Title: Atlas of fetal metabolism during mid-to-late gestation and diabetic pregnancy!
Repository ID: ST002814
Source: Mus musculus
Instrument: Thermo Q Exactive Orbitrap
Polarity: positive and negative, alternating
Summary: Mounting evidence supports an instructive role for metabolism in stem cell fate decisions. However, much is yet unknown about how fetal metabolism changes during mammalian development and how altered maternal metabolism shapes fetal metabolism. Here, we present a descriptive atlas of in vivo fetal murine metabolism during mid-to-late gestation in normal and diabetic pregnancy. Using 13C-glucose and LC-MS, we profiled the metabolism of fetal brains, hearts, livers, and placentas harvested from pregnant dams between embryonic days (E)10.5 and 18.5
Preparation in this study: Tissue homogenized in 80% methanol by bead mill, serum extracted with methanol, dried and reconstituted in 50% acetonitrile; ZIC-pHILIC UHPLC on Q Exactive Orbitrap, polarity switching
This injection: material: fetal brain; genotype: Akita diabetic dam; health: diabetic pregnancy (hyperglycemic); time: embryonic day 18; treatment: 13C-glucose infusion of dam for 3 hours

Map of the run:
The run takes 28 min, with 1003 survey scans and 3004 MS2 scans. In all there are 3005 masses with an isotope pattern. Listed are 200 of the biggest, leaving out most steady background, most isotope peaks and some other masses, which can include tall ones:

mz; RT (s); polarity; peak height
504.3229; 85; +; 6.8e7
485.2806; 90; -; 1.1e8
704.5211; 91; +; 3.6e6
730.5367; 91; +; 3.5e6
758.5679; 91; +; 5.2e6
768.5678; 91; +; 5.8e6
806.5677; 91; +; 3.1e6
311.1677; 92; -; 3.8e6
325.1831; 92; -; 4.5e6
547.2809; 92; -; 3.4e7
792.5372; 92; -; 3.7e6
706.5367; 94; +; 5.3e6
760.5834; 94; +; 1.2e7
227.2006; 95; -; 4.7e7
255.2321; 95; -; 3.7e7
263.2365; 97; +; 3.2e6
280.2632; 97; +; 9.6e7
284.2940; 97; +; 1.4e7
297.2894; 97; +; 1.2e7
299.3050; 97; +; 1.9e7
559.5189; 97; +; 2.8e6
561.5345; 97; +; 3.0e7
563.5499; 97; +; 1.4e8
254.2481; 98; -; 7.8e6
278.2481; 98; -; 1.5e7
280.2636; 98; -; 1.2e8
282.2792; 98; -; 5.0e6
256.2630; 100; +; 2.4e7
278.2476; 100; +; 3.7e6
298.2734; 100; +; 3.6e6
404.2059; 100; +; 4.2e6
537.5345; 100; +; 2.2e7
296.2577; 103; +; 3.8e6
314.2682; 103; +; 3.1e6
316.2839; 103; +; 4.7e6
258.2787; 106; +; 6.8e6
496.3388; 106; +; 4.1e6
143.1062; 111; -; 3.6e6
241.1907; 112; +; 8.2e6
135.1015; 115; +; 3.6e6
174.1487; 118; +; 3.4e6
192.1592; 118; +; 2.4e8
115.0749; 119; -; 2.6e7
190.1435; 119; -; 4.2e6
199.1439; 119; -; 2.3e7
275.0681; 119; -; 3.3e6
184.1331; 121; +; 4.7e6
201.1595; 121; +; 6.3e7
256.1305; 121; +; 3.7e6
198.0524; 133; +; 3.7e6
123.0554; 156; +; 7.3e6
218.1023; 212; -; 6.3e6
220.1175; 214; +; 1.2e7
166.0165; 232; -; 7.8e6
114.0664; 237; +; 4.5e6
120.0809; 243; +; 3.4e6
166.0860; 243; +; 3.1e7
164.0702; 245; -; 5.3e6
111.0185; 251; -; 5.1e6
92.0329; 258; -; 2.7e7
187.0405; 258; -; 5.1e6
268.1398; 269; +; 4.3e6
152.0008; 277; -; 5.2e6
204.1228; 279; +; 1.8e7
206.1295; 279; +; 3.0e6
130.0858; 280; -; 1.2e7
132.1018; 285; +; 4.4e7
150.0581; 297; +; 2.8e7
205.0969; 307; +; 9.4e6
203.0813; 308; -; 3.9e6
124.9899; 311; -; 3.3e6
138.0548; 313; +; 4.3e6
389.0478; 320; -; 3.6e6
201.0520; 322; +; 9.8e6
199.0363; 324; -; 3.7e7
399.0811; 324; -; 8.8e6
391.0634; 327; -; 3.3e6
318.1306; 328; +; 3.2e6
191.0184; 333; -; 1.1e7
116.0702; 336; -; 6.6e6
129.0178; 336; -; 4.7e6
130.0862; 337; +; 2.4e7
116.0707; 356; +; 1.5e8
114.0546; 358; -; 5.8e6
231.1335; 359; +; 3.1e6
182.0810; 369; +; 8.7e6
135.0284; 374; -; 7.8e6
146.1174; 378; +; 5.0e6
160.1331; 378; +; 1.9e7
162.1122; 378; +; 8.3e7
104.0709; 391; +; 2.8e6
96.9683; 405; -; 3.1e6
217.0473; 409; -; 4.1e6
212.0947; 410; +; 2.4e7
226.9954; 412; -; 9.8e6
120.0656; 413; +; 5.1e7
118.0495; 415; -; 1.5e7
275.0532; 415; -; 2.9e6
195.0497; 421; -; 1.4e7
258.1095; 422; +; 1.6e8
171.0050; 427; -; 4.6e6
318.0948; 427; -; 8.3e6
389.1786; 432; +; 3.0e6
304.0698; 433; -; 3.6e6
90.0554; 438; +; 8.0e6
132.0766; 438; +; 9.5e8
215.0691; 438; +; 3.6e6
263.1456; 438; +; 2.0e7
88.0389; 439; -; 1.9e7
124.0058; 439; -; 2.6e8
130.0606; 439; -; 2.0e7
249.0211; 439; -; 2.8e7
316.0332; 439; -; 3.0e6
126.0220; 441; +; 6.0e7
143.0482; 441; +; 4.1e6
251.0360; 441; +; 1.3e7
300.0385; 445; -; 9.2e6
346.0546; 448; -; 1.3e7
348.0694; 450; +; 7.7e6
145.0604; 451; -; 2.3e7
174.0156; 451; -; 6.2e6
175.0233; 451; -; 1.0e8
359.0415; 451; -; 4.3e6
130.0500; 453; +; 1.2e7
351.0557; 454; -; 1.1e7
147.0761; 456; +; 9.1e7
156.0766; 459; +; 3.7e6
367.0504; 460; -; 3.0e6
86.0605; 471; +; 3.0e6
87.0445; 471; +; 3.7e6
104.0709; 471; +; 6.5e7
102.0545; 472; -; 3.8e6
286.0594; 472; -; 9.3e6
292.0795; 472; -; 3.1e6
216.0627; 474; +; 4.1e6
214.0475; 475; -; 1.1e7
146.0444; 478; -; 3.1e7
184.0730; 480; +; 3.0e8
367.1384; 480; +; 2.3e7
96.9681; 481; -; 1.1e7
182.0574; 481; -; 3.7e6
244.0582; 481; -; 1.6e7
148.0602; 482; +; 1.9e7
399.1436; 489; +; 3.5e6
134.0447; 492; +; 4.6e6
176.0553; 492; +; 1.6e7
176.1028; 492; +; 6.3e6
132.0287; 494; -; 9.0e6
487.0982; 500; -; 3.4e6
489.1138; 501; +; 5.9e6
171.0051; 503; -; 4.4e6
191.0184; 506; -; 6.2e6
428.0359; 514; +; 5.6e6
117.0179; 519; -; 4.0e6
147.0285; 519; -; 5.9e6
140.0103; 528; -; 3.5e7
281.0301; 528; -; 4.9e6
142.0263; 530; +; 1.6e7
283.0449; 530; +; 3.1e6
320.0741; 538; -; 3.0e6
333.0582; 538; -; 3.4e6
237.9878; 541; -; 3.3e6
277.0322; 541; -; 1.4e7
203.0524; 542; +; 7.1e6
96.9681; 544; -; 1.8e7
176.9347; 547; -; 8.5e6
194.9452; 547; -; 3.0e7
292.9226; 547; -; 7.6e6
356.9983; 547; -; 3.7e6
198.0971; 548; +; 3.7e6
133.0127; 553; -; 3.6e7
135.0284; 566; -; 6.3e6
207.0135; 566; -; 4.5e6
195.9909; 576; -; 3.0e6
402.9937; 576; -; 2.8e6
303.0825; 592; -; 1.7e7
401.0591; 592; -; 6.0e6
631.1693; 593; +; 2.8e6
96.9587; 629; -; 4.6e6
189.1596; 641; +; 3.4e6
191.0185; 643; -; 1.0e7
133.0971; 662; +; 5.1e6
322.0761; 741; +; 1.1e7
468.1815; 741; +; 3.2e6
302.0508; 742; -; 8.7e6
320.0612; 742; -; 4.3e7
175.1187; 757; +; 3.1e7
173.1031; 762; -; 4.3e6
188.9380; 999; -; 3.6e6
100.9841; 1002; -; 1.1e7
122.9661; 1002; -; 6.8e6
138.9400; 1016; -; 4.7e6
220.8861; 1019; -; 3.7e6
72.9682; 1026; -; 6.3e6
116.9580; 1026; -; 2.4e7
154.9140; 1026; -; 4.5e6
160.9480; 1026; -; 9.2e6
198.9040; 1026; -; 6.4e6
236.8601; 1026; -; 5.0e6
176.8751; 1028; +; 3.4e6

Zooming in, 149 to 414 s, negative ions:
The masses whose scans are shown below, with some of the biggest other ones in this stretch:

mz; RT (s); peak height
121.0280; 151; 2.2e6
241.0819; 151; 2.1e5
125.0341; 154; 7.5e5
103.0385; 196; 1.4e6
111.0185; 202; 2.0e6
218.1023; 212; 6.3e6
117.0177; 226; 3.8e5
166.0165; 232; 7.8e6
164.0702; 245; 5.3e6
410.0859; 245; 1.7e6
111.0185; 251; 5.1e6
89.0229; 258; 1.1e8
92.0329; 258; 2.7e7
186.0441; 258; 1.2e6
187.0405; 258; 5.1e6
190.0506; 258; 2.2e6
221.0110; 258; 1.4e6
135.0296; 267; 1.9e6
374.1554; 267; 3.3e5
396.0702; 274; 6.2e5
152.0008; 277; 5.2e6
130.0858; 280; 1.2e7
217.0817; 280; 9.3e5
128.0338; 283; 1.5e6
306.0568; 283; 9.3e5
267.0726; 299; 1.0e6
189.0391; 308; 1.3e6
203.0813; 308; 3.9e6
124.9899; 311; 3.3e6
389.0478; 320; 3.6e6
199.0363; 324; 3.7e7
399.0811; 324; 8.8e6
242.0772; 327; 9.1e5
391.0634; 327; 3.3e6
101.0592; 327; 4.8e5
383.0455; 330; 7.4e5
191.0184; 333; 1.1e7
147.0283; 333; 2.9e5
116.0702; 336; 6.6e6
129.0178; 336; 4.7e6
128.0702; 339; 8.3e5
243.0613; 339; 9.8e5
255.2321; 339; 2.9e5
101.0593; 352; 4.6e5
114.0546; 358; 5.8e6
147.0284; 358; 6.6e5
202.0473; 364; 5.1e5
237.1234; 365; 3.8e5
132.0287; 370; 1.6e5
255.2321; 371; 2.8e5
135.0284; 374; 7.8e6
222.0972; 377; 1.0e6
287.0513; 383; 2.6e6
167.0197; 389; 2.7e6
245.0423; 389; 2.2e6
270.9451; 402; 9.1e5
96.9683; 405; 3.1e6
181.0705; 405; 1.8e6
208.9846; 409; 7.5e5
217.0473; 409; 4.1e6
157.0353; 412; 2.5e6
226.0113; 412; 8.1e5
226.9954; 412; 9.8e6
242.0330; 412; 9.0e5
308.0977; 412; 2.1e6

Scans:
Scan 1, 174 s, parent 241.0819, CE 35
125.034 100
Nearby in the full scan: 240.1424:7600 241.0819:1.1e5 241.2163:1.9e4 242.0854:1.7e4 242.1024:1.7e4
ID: Likely formula C10H14N2O5 ([M-H]-, ion C10H13N2O5-).
Chance of each structure for C10H14N2O5 [M-H]-: Thymidine, Cc1cn(C2CC(O)C(CO)O2)c(=O)[nH]c1=O: 0.44 | not listed: 0.56

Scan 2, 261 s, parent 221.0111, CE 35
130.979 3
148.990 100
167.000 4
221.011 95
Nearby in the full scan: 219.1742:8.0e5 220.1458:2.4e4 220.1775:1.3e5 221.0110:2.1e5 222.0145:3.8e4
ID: Likely metal adduct ion.

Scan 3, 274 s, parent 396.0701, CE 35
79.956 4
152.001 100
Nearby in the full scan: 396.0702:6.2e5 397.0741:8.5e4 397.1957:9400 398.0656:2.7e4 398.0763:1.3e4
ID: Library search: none. Ranked ion formulas (unconfirmed): C18H13F3NO6-, score 0.27.

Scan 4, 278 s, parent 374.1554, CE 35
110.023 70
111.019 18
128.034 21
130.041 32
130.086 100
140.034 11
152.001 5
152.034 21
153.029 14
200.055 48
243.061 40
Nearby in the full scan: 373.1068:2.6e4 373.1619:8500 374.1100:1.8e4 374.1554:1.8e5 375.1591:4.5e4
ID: Best ion formula, uncertain: C15H24N3O8-.
Peak assignments: 243.061 C9H11N2O6- | 130.041 C7H4N3-

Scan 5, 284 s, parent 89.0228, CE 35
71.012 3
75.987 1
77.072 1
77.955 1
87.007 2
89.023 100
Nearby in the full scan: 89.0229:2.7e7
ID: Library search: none. Formula: undetermined. Neutral losses: H2O to 71.012.

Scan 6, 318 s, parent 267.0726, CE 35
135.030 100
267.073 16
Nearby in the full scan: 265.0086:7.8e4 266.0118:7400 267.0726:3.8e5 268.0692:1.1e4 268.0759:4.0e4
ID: [M-H]- of C10H12N4O5; a weak lead is Inosine, O=c1nc[nH]c2c1ncn2C1OC(CO)C(O)C1O or something close to it. This scan alone may not settle the call.
Chance of each structure for C10H12N4O5 [M-H]-: Inosine, O=c1nc[nH]c2c1ncn2C1OC(CO)C(O)C1O: 0.43 | Allopurinol riboside, OCC1OC(n2ncc3c(O)ncnc32)C(O)C1O: 0.05 | 2-(hydroxymethyl)-5-(7H-purin-6-yloxy)oxolane-3,4-diol, OCC1OC(Oc2ncnc3nc[nH]c23)C(O)C1O: 0.04 | 2-(hydroxymethyl)-5-(2-hydroxypurin-9-yl)oxolane-3,4-diol, O=c1nc2c(c[nH]1)ncn2C1OC(CO)C(O)C1O: 0.03 | not listed: 0.45
Peak assignments: 267.073 C10H11N4O5- (precursor) | 135.030 C4H7O5-

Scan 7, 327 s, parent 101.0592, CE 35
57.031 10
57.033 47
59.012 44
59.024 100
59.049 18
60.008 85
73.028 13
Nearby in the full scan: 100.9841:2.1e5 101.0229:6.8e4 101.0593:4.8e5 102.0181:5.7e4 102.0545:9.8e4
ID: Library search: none. Formula: undetermined. Neutral losses: C2H4 to 73.028, C2H2O to 59.049, C3H6 to 59.012.

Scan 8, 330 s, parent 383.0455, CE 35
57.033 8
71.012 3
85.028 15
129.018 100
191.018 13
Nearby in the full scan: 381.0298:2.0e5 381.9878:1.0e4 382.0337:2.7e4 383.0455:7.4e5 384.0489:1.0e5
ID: The ion is C12H15O14-. This ion alone may not settle the call. Some main peaks are unassigned, so the spectrum may be mixed.

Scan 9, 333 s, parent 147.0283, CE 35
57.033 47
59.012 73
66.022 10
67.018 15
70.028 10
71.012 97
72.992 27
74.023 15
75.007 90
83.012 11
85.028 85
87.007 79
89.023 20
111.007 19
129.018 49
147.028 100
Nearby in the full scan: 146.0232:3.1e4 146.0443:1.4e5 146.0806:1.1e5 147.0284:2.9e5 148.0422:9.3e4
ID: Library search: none. Formula: undetermined. Neutral losses: H2O to 129.018, 2 H2O to 111.007, C2H4O2 to 87.007, CH2O2 + H2O to 83.012.

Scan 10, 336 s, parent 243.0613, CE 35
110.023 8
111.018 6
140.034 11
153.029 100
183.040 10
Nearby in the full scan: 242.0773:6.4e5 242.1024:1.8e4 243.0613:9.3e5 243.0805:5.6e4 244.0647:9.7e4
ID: Neutral formula C9H12N2O6 ([M-H]-); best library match Pseudouridine, SMILES OCC1OC(c2cnc(O)nc2O)C(O)C1O. Regioisomers cannot be ruled out by MS2. (Nucleosides, nucleotides, and analogues / Nucleoside and nucleotide analogues)

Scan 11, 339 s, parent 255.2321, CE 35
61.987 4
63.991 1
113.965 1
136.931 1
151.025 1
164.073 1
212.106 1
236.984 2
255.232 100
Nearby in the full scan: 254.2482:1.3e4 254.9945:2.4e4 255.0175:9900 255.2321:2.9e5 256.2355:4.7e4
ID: Best ion formula, uncertain: C16H31O2-.

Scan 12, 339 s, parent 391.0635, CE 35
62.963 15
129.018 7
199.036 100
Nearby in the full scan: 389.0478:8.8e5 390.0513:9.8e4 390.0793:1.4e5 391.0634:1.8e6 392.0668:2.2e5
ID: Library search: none. Ranked ion formulas (unconfirmed): C12H16N4O9P-, score 0.09.

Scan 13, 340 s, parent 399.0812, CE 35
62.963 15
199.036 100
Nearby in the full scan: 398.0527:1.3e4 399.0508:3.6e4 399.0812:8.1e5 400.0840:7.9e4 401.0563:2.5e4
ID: The ion at 199.036 would be the monomer if this is a proton-bound dimer. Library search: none. Ranked ion formulas (unconfirmed): C21H20O4PS-, score 0.10; C19H15N2O8-, score 0.09.

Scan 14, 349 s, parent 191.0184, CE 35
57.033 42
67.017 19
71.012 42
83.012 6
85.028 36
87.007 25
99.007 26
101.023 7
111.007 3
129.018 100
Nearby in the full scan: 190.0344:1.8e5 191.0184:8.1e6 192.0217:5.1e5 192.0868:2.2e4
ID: The ion is C6H7O7-. Some main peaks are unassigned, so the spectrum may be mixed.

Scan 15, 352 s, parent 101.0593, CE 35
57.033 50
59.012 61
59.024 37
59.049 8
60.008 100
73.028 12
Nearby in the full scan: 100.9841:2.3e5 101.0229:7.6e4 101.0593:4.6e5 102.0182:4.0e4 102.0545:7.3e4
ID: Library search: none. Formula: undetermined. Neutral losses: C2H4 to 73.028, C3H6 to 59.012.

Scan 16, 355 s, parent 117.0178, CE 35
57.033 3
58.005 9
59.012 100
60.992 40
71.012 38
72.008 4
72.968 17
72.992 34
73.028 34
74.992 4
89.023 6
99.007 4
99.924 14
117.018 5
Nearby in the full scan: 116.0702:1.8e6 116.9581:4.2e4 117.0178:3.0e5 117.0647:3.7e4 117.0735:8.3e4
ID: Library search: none. Formula: undetermined. Neutral losses: CO2 to 73.028, CH2O2 to 71.012.

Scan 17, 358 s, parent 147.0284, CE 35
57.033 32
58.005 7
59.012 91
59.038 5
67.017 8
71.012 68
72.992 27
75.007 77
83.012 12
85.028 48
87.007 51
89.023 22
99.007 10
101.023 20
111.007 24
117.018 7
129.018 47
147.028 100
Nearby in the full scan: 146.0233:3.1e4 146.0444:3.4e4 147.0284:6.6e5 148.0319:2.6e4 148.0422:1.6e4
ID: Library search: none. Formula: undetermined. Neutral losses: H2O to 129.018, 2 H2O to 111.007, CH2O2 to 101.023, C2H4O2 to 87.007.

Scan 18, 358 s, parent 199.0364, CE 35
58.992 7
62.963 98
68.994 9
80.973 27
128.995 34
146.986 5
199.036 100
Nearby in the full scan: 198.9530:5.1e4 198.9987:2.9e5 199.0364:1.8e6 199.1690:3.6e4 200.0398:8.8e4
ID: Best ion formula, uncertain: C5H12O6P-.

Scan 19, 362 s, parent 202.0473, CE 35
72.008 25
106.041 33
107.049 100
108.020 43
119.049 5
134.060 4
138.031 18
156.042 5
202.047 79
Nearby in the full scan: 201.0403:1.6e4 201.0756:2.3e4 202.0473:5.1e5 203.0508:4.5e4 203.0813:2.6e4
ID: The ion is C9H9NNaO3-. Class: Carboxylic acids and derivatives. This ion alone may not settle the call.
Peak assignments: 202.047 C9H9NNaO3- (precursor) | 119.049 C6H8NaO- (loss of C3HNO2)

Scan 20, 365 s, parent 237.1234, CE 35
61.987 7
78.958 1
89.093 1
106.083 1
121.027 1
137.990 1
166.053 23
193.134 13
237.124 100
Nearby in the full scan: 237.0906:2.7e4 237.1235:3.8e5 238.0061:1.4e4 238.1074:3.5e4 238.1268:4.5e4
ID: Best ion formula, uncertain: C12H17N2O3-. This scan alone may not settle the call.

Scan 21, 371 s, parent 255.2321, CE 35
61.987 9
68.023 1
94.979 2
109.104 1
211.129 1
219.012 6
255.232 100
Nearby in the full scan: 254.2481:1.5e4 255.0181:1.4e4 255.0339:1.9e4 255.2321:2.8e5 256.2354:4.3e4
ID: Best ion formula, uncertain: C16H31O2-.

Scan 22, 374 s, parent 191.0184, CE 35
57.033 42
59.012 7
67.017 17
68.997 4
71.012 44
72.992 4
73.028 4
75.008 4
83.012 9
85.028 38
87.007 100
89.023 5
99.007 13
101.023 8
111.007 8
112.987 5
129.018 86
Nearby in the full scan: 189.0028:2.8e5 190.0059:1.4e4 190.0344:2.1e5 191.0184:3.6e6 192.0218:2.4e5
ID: The ion is C6H7O7-. Some main peaks are unassigned, so the spectrum may be mixed.

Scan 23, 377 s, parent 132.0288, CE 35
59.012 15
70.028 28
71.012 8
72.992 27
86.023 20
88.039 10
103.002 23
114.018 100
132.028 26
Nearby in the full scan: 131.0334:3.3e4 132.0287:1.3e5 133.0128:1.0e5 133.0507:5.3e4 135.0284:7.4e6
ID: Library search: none. Formula: undetermined. Neutral losses: H2O to 114.018, CH2O2 to 86.023.

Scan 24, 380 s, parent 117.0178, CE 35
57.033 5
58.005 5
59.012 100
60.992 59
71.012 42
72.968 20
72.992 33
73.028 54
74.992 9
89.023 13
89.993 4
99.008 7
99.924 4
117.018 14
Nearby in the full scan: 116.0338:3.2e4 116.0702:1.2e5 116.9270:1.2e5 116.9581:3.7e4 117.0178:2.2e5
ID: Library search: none. Formula: undetermined. Neutral losses: CO to 89.023, CO2 to 73.028, CH2O2 to 71.012.

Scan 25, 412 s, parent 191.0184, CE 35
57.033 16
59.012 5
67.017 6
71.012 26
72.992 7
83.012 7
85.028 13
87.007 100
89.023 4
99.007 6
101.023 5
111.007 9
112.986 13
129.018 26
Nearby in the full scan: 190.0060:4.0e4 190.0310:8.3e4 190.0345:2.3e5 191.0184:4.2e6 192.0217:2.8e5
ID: Likely formula C6H8O7 ([M-H]-, ion C6H7O7-). Some main peaks are unassigned, so the spectrum may be mixed.

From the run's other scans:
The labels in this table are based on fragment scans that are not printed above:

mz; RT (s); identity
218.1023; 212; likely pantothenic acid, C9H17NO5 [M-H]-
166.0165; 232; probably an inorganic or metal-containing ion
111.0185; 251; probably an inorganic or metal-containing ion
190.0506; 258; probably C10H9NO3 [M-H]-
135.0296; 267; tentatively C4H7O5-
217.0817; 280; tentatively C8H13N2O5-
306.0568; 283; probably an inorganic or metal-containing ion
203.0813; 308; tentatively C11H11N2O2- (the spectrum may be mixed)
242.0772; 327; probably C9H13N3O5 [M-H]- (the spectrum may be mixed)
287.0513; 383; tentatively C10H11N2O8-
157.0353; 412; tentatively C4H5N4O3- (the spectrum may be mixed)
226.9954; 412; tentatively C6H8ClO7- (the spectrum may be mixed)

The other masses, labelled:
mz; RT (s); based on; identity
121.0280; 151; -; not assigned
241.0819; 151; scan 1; probably C10H14N2O5 [M-H]-
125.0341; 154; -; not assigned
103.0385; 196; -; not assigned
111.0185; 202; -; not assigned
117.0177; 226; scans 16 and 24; not assigned
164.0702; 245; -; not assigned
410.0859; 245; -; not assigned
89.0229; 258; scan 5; not assigned
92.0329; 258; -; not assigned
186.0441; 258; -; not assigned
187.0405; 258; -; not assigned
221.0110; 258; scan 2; probably a metal adduct ion
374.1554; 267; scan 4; tentatively C15H24N3O8-
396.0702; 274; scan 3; not assigned
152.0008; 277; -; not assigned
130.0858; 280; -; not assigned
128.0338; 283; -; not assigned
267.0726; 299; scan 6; tentatively Inosine or an isomer, C10H12N4O5 [M-H]-
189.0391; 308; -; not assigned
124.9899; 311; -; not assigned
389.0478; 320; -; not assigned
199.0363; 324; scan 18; tentatively C5H12O6P-
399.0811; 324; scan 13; not assigned
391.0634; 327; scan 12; not assigned
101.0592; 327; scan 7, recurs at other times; not assigned (perhaps background, or a peak's tail)
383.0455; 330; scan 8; probably C12H15O14- (the spectrum may be mixed)
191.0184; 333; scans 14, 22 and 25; probably C6H8O7 [M-H]- (the spectrum may be mixed)
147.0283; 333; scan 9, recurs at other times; not assigned (perhaps background, or a peak's tail)
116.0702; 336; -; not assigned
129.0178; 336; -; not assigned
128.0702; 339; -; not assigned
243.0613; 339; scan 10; putatively Pseudouridine, C9H12N2O6 [M-H]-
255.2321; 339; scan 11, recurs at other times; tentatively C16H31O2- (perhaps background, or a peak's tail)
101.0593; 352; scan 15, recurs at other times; not assigned (perhaps background, or a peak's tail)
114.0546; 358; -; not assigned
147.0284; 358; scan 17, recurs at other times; not assigned (perhaps background, or a peak's tail)
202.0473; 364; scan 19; probably C9H9NNaO3-
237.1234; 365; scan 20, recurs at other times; tentatively C12H17N2O3- (perhaps background, or a peak's tail)
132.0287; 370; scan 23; not assigned
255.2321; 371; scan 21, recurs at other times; tentatively C16H31O2- (perhaps background, or a peak's tail)
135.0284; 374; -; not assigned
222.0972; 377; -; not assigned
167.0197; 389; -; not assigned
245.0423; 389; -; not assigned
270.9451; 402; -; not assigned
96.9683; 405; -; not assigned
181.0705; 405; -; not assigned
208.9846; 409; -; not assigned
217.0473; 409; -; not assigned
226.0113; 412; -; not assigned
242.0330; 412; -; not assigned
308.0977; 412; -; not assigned